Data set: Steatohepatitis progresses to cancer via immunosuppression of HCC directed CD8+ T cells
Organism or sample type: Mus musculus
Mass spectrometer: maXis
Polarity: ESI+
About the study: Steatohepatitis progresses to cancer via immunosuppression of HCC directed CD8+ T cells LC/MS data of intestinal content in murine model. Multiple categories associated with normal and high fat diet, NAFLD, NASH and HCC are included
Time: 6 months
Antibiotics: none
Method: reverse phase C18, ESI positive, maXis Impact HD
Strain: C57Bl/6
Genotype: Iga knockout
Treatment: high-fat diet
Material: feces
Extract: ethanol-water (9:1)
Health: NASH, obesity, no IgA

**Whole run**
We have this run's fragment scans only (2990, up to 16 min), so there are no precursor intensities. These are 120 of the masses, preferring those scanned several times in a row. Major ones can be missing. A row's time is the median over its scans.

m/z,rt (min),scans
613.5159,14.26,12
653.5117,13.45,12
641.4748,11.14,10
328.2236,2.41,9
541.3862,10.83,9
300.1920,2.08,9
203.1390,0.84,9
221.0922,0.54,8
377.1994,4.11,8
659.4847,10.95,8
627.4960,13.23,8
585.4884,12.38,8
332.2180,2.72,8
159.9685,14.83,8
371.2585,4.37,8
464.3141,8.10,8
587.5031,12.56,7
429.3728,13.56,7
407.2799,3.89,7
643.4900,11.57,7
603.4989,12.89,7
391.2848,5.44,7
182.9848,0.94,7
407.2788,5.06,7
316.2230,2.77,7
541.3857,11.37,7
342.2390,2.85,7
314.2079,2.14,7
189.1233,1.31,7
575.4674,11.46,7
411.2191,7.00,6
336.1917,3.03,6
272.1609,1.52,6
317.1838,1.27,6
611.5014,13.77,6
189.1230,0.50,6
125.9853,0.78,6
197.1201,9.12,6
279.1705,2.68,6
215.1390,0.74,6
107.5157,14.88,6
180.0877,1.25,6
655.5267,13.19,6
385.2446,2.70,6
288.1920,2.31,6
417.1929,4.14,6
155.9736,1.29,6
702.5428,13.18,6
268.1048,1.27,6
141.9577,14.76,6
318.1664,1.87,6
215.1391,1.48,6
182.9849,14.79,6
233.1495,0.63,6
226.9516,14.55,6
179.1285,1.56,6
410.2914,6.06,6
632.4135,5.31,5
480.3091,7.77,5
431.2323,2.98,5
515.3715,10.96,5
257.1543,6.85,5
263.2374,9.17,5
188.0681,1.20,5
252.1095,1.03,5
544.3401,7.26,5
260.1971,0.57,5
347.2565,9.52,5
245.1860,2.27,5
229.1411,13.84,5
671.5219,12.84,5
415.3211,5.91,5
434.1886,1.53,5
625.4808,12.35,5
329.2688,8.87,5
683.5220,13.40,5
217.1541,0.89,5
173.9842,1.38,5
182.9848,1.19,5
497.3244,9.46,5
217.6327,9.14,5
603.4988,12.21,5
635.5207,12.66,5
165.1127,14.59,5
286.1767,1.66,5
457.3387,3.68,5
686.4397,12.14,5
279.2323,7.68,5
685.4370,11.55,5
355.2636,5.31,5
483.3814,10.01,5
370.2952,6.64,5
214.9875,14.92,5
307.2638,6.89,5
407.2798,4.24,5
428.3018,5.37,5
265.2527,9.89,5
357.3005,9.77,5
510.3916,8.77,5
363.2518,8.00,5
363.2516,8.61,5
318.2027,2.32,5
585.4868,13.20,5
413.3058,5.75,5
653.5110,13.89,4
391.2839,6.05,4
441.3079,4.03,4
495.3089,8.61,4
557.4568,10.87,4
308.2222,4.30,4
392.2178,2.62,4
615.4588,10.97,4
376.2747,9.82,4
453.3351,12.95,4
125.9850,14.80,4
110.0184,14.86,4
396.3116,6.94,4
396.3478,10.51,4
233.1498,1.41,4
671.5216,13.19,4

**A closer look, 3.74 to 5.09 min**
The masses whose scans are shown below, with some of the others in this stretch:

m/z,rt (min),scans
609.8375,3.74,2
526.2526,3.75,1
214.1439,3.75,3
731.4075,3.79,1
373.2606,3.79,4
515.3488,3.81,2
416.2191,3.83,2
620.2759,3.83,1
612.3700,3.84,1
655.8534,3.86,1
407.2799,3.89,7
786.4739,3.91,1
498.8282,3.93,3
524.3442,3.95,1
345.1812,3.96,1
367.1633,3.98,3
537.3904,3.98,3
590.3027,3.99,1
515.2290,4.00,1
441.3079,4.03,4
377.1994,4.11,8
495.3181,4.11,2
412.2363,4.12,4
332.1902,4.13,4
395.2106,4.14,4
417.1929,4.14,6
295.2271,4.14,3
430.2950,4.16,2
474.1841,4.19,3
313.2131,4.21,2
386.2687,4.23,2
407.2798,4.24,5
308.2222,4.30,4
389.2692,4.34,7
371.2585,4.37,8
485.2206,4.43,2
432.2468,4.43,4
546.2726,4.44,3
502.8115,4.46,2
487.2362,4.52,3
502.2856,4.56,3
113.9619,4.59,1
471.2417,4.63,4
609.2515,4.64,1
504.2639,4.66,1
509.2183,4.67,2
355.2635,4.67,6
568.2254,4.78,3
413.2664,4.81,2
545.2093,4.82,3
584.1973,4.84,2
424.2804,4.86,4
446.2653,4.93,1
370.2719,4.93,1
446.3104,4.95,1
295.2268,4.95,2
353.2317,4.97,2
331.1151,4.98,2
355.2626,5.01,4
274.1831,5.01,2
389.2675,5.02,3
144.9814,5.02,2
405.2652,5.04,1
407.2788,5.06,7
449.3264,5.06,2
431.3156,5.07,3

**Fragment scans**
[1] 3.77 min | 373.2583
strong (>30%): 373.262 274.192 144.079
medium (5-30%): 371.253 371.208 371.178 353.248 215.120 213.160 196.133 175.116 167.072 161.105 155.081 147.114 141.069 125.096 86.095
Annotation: Small ions: 155.081 C7H11N2O2+, 141.069 C11H9+, 125.096 C8H13O+.

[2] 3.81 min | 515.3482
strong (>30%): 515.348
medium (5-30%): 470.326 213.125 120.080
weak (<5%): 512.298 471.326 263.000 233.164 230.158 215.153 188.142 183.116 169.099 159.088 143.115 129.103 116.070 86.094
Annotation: Neutral losses: CH3NO to 470.326. Small ions: 129.103 C6H13N2O+, 120.080 C8H10N+, 116.070 C5H10NO2+. Often a marker: 120.080 (phenylalanine immonium); isomers are possible.

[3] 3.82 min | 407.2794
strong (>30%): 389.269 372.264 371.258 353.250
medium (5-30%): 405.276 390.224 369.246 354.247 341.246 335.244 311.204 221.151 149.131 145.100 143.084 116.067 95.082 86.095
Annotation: Neutral losses: H2O to 389.269, 2 H2O to 371.258. Small ions: 145.100 C11H13+.

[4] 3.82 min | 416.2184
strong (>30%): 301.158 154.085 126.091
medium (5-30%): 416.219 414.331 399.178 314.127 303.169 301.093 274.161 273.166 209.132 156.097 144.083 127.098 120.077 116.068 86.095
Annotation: Tentative composition C22H30N3O5+. Confidence 0.57.
Peak formulas, by exact mass: 120.077: C3H10N3O2+; 126.091: C7H12NO+; 154.085: C8H12NO2+; 209.132: C16H17+; 301.093: C16H15NO5+•; 303.169: C17H23N2O3+; 314.127: C20H16N3O+; 416.219: C22H30N3O5+ precursor

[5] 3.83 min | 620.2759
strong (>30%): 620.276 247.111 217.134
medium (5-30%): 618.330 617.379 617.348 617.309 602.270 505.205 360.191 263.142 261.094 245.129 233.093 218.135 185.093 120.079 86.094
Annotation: C29H42N5O8S+; most likely C29H41N5O8S as [M+H]+. No structure assigned. Confidence 0.93. Class: Polypeptides. A better scan would help confirm this.
Peak formulas, by exact mass: 217.134: C13H17N2O+; 261.094: C15H17O2S+; 505.205: C27H29N4O6+; 620.276: C29H42N5O8S+ precursor
Structure candidates for C29H41N5O8S [M+H]+, most likely first: CSCCC(NC(=O)C(N)CCC(=O)O)C(=O)N1CCCC1C(=O)NC(Cc1ccccc1)C(=O)N1CCCC1C(=O)O (in silico), p=21%; not listed, p=79%

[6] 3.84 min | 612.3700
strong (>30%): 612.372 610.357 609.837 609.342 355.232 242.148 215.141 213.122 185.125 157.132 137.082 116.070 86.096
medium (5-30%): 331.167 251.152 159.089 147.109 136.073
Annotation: Small ions: 116.070 C5H10NO2+, 86.096 C5H12N+. Often a marker: 86.096 (leucine or isoleucine immonium); isomers are possible.

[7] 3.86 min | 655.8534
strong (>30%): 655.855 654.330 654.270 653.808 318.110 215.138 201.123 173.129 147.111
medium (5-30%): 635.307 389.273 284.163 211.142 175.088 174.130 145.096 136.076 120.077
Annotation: Small ions: 136.076 C8H10NO+. Often a marker: 136.076 (tyrosine immonium); isomers are possible.

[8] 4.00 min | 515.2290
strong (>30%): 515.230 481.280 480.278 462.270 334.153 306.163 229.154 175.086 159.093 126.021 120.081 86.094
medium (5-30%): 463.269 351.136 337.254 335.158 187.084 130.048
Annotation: Tentative composition C29H31N4O5+.

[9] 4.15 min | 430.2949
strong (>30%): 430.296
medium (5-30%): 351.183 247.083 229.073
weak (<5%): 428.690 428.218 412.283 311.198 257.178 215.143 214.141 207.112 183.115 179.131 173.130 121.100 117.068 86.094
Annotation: Tentative composition C26H40NO4+.

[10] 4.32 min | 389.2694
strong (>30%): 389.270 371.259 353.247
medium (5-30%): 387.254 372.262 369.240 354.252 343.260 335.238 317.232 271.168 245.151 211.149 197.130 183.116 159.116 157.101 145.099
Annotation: The ion is C24H37O4+. Confidence 1.00. Class: Steroids and steroid derivatives.
Peak formulas, by exact mass: 157.101: C12H13+; 159.116: C12H15+; 183.116: C14H15+; 271.168: C18H23O2+; 353.247: C24H33O2+ (2 H2O lost); 371.259: C24H35O3+ (H2O lost); 389.270: C24H37O4+ precursor
Structure candidates, most likely first: 3beta-Hydroxy-11-oxo-5beta-chol-8-en-24-oic Acid, CC(CCC(=O)O)C1CCC2C3=C(C(=O)CC21C)C1(C)CCC(O)CC1CC3 as [M+H]+, p=4%; 3,12-Diketocholanic acid, CC(CCC(=O)O)C1CCC2C3CCC4CC(=O)CCC4(C)C3CC(=O)C12C as [M+H]+, p=4%; 3beta,7alpha,12alpha-Trihydroxychol-5-en-24-oic Acid, CC(CCC(=O)O)C1CCC2C3C(O)C=C4CC(O)CCC4(C)C3CC(O)C12C as [M+H-H2O]+, p=3%; not listed, p=89%

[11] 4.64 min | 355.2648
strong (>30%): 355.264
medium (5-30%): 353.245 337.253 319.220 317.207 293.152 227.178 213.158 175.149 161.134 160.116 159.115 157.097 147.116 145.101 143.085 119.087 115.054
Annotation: The ion is C24H35O2+. A better scan would help confirm this.

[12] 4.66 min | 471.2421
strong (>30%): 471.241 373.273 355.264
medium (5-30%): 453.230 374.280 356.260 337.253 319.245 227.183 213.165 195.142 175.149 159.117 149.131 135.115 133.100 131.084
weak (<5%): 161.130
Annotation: Tentative composition C24H39O7S+. Confidence 0.78. Class: Steroids and steroid derivatives.
Peak formulas, by exact mass: 133.100: C10H13+; 149.131: C11H17+; 159.117: C12H15+; 227.183: C14H27S+; 319.245: C21H35S+; 355.264: C21H39O2S+; 373.273: C24H37O3+ (H2O4S lost); 453.230: C24H37O6S+ (H2O lost); 471.241: C24H39O7S+ precursor

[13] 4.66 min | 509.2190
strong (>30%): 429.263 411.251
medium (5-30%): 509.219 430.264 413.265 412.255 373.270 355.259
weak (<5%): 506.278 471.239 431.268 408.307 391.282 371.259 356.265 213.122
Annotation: C24H38NaO8S+; most likely C24H38O8S as [M+Na]+. No structure assigned. A better scan would help confirm this. Confidence 0.76.
Peak formulas, by exact mass: 355.259: C22H36NaO2+; 373.270: C22H38NaO3+; 411.251: C24H36NaO4+ (H2O4S lost); 413.265: C24H38NaO4+ (O4S lost); 509.219: C24H38NaO8S+ precursor

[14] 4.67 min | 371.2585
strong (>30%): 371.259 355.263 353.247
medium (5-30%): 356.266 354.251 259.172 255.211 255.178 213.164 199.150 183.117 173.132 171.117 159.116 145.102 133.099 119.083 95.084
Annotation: C24H35O3+; most likely C24H38O5 as [M+H-2H2O]+. No structure assigned.

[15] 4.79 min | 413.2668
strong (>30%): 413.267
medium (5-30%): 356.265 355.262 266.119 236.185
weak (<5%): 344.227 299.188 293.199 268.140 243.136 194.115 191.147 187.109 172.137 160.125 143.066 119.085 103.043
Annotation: Tentative composition C24H38NaO4+.

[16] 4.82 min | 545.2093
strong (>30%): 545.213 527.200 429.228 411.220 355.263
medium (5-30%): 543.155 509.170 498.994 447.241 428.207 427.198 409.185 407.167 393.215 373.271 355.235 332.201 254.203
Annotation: Formula candidates: C23H37N4O7S2+ 0.09.

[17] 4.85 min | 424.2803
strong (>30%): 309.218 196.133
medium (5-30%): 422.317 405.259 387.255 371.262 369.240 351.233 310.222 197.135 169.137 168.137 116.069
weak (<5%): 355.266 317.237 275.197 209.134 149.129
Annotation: C22H38N3O5+; most likely C22H37N3O5 as [M+H]+. No structure assigned. A better scan would help confirm this. Confidence 0.76.
Peak formulas, by exact mass: 168.137: C10H18NO+; 196.133: C11H18NO2+; 309.218: C17H29N2O3+

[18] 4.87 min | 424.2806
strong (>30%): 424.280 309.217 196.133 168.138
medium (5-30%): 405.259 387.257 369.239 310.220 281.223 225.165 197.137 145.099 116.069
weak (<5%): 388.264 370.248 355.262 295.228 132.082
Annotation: C22H38N3O5+; most likely C22H37N3O5 as [M+H]+. No structure assigned. Confidence 0.93.
Peak formulas, by exact mass: 168.138: C10H18NO+; 196.133: C11H18NO2+; 281.223: C16H29N2O2+; 309.217: C17H29N2O3+; 370.248: C22H32N3O2+ (3 H2O lost); 424.280: C22H38N3O5+ precursor

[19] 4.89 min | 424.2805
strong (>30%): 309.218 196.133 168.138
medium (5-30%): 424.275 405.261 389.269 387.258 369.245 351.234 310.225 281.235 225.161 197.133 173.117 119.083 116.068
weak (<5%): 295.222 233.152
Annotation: C22H38N3O5+; most likely C22H37N3O5 as [M+H]+. No structure assigned. Confidence 0.91.
Peak formulas, by exact mass: 168.138: C10H18NO+; 173.117: C9H17O3+; 196.133: C11H18NO2+; 197.133: C15H17+; 233.152: C15H21O2+; 295.222: C13H31N2O5+; 309.218: C20H27N3+•; 424.275: C22H38N3O5+ precursor

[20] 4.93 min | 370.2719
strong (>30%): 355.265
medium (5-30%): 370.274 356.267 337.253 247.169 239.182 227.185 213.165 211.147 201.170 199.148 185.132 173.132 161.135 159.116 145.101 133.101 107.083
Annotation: Small ions: 173.132 C13H17+, 159.116 C12H15+, 145.101 C11H13+, 133.101 C10H13+.

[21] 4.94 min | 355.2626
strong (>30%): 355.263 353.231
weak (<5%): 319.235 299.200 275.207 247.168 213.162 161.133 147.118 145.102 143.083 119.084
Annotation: Tentative composition C24H35O2+. A better scan would help confirm this. Much of the strong signal is not assigned to this ion.

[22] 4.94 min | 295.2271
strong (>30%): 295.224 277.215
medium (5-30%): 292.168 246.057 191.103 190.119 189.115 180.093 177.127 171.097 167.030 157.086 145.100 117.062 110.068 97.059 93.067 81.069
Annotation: The ion is C18H31O3+.

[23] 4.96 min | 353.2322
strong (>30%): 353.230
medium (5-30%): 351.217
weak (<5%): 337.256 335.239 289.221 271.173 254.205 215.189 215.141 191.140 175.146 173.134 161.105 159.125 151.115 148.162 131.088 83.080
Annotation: Tentative composition C20H33O5+. A better scan would help confirm this.

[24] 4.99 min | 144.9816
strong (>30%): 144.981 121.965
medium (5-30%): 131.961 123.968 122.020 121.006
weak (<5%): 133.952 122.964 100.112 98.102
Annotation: Reads as inorganic or metal-containing ion. A better scan would help confirm this. Confidence 0.73.

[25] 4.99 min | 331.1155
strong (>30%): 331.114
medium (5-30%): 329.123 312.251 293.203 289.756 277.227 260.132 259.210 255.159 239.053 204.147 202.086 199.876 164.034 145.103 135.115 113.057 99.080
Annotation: Tentative composition C16H20NaO6+.

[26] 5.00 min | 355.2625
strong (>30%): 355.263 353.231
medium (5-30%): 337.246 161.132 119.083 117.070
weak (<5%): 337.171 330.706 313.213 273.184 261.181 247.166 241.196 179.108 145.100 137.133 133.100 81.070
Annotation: The ion is C24H35O2+. A better scan would help confirm this.

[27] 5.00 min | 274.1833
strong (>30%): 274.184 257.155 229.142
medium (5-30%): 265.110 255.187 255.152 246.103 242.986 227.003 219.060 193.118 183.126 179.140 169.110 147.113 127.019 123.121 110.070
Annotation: Tentative composition C14H28NO2S+. Much of the strong signal is not assigned to this ion.

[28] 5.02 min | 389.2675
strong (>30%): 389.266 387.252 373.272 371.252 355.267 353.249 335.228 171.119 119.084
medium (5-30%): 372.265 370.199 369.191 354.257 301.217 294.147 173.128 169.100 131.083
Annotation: Tentative composition C24H37O4+. A better scan would help confirm this.

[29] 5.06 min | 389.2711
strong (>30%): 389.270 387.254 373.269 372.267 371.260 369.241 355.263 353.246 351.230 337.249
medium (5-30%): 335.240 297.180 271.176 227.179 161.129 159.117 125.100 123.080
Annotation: Neutral losses: H2O to 371.260, 3 H2O to 335.240. Small ions: 159.117 C12H15+, 123.080 C8H11O+.

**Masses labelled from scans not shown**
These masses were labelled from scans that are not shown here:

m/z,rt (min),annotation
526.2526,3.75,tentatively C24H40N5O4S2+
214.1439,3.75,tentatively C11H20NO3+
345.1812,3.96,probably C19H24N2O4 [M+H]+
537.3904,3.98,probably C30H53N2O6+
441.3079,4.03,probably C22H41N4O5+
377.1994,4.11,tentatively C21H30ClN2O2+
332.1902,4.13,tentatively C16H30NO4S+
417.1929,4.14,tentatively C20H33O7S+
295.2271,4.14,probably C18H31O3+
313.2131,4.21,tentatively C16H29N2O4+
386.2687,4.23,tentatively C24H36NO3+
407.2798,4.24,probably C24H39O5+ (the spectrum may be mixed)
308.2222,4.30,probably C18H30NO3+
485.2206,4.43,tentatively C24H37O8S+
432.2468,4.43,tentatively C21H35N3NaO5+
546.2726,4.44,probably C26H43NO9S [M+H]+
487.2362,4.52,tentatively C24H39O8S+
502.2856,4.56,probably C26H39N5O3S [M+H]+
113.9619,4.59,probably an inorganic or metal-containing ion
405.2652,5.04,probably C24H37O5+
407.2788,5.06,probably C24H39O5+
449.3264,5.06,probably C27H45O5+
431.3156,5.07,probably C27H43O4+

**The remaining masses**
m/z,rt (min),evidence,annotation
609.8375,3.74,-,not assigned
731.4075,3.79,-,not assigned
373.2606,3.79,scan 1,not assigned
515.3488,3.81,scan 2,not assigned
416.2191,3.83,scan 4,tentatively C22H30N3O5+
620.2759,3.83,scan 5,probably C29H41N5O8S [M+H]+
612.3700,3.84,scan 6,not assigned
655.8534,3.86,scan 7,not assigned
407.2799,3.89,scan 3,not assigned
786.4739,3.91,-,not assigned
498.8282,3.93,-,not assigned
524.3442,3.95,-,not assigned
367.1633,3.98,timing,probably [M+Na]+ of the molecule that gives 345.1812 (C19H24N2O4)
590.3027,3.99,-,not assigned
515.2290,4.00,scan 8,tentatively C29H31N4O5+
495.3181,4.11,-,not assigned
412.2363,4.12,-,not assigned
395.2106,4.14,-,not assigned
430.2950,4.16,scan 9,tentatively C26H40NO4+
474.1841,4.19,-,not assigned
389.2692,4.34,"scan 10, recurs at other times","C24H37O4+ (perhaps background, or a peak's tail)"
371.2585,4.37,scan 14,probably C24H38O5 [M+H-2H2O]+
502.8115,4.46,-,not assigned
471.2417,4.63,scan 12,tentatively C24H39O7S+
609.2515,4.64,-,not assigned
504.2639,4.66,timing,probably [M+NH4]+ of the molecule that gives 509.2183 (C24H38O8S)
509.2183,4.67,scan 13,probably C24H38O8S [M+Na]+
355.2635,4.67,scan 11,probably C24H35O2+
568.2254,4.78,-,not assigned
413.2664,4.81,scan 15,tentatively C24H38NaO4+
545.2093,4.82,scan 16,not assigned
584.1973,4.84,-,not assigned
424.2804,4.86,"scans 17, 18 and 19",probably C22H37N3O5 [M+H]+
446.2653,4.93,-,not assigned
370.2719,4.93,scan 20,not assigned
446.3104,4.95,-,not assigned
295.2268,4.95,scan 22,probably C18H31O3+
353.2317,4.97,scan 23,tentatively C20H33O5+
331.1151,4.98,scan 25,tentatively C16H20NaO6+
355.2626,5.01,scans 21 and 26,tentatively C24H35O2+ (the spectrum may be mixed)
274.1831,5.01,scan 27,tentatively C14H28NO2S+ (the spectrum may be mixed)
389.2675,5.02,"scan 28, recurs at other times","tentatively C24H37O4+ (perhaps background, or a peak's tail)"
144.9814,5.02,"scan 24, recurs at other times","probably an inorganic or metal-containing ion (perhaps background, or a peak's tail)"

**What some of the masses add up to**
- At 3.96 min, 2 masses probably come from one molecule, C19H24N2O4: 345.1812 [M+H]+ and 367.1633 [M+Na]+.
- At 4.67 min, 2 masses probably come from one molecule, C24H38O8S: 509.2183 [M+Na]+ and 504.2639 [M+NH4]+.